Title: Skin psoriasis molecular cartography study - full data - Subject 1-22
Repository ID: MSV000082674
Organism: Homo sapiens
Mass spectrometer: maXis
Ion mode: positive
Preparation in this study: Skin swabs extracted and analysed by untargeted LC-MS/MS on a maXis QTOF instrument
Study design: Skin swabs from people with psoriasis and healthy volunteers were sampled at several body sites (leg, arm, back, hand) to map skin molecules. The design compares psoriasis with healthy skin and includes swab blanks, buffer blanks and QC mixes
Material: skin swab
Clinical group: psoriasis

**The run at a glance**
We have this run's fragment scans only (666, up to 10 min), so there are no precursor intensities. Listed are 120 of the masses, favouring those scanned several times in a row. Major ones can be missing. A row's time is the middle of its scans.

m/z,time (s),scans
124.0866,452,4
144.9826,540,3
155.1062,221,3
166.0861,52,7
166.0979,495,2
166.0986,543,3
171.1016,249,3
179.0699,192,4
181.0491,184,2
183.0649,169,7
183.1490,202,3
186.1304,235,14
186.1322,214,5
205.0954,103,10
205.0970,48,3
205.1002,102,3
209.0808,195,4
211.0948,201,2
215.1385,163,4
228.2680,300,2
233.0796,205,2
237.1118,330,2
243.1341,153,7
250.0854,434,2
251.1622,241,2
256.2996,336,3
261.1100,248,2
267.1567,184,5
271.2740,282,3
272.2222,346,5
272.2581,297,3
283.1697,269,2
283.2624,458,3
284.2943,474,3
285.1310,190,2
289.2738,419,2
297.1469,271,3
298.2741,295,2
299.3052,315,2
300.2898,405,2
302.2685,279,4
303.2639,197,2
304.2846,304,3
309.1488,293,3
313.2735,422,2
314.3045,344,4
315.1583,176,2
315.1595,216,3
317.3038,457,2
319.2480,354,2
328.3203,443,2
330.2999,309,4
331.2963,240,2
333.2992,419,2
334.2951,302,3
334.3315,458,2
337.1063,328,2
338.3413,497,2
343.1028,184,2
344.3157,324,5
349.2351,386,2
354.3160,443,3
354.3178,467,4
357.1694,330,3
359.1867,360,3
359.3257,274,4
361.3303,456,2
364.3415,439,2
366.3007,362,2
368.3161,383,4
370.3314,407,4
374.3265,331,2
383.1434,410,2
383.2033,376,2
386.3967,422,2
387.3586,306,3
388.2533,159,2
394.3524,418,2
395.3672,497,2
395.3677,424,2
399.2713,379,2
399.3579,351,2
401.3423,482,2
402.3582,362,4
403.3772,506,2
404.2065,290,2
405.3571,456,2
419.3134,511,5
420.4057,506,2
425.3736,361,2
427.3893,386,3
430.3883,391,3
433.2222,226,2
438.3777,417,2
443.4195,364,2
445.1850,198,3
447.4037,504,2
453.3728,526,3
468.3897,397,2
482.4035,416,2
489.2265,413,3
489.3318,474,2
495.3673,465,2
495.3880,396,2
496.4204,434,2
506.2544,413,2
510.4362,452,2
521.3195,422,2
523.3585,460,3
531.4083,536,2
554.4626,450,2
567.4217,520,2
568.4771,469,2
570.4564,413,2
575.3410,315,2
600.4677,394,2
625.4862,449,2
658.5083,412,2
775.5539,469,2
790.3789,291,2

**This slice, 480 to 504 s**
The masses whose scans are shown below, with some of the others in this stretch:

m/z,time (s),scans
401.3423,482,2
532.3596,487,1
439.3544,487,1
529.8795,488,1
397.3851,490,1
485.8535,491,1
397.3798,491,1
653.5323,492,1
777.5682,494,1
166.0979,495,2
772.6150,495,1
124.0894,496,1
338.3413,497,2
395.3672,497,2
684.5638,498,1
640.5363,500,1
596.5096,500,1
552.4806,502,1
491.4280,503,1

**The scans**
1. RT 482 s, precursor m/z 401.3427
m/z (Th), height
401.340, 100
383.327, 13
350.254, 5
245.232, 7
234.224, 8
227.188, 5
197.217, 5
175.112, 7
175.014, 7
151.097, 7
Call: C27H45O2+; most likely C27H44O2 as [M+H]+. No structure assigned.

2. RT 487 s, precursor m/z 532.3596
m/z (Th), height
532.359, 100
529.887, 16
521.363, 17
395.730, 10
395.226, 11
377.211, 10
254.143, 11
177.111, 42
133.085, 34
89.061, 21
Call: Unknown.

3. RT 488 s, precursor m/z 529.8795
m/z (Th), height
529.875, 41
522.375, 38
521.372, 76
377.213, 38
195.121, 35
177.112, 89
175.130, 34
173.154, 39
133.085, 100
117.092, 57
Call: Small ions: 117.092 C6H13O2+.

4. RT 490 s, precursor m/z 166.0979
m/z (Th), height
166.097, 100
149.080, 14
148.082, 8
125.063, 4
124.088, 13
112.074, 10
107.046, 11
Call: Best ion formula, uncertain: C8H12N3O+. A better scan would help confirm this.

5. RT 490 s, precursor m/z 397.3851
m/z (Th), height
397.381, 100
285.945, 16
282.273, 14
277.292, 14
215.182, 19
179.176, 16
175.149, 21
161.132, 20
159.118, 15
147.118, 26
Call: Best ion formula, uncertain: C29H49+. A better scan would help confirm this.

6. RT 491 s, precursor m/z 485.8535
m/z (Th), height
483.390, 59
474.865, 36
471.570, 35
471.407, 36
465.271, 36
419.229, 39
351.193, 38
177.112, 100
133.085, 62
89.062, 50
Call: No confident match or formula.

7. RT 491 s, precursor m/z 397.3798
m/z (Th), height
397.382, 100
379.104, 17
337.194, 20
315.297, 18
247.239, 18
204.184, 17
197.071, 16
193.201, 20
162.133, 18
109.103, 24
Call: Best ion formula, uncertain: C29H49+. A better scan would help confirm this. Much of the strong signal is not assigned to this ion.

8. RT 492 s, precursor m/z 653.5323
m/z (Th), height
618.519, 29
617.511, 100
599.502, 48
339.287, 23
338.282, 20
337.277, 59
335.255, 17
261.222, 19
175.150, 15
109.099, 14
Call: Best ion formula, uncertain: C39H73O7+.
Peak formulas, by exact mass: m/z 261.222 C18H29O+; m/z 335.255 C21H35O3+; m/z 339.287 C21H39O3+; m/z 599.502 C39H67O4+ (3 H2O lost); m/z 617.511 C39H69O5+ (2 H2O lost); m/z 618.519 C39H70O5+•

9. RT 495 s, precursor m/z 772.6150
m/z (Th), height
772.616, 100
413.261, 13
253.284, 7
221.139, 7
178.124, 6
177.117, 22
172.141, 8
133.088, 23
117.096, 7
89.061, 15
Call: Best ion formula, uncertain: C40H86NO12+.

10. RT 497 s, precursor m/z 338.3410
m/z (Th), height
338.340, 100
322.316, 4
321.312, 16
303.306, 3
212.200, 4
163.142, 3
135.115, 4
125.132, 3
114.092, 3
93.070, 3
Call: Composition C22H44NO+; not identified further.

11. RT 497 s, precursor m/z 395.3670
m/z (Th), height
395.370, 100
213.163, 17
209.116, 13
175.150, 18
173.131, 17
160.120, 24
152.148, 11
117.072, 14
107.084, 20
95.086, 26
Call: Best ion formula, uncertain: C29H47+.

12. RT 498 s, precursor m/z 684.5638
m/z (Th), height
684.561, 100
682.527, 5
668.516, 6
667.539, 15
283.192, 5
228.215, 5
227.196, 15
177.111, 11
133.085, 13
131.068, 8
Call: Best ion formula, uncertain: C36H78NO10+.

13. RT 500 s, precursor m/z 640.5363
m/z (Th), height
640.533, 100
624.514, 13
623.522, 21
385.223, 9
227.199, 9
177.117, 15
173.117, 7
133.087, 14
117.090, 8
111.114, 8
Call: Best ion formula, uncertain: C34H74NO9+.

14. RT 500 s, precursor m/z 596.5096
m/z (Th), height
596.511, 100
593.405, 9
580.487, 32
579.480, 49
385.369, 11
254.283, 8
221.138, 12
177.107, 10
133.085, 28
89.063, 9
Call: Best ion formula, uncertain: C32H70NO8+. Estimated probability 0.58.
Peak formulas, by exact mass: m/z 254.283 C17H36N+; m/z 579.480 C32H67O8+ (NH3 lost); m/z 596.511 C32H70NO8+ (precursor)
Possible structures for C32H66O8 [M+NH4]+ (probability): CCCCCCCCCCCCCCCCCCOCCOCCOCCOCCOCCOCCOCCO: 0.20; something else: 0.80

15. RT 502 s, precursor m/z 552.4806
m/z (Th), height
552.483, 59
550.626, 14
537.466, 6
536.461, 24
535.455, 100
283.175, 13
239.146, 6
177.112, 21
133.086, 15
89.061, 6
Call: Best ion formula, uncertain: C30H66NO7+. A better scan would help confirm this. Estimated probability 0.73.
Peak formulas, by exact mass: m/z 283.175 C12H27O7+; m/z 535.455 C30H63O7+ (NH3 lost); m/z 552.483 C30H66NO7+ (precursor)
Possible structures for C30H62O7 [M+NH4]+ (probability): CCCCCCCCCCCCCCCCCCOCCOCCOCCOCCOCCOCCO: 0.27; something else: 0.73

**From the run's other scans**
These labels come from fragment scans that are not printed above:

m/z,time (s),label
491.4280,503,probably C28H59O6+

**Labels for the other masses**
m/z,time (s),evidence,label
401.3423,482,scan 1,probably C27H44O2 [M+H]+
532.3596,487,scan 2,unknown
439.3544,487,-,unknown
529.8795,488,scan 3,unknown
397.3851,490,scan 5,tentatively C29H49+
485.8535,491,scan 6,unknown
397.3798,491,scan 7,tentatively C29H49+ (the spectrum may be mixed)
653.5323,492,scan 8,tentatively C39H73O7+
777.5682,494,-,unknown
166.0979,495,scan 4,tentatively C8H12N3O+
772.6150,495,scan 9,tentatively C40H86NO12+
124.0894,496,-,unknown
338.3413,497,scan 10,probably C22H44NO+
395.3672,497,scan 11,tentatively C29H47+
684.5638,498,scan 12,tentatively C36H78NO10+
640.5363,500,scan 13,tentatively C34H74NO9+
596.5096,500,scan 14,tentatively C32H70NO8+
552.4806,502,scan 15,tentatively C30H66NO7+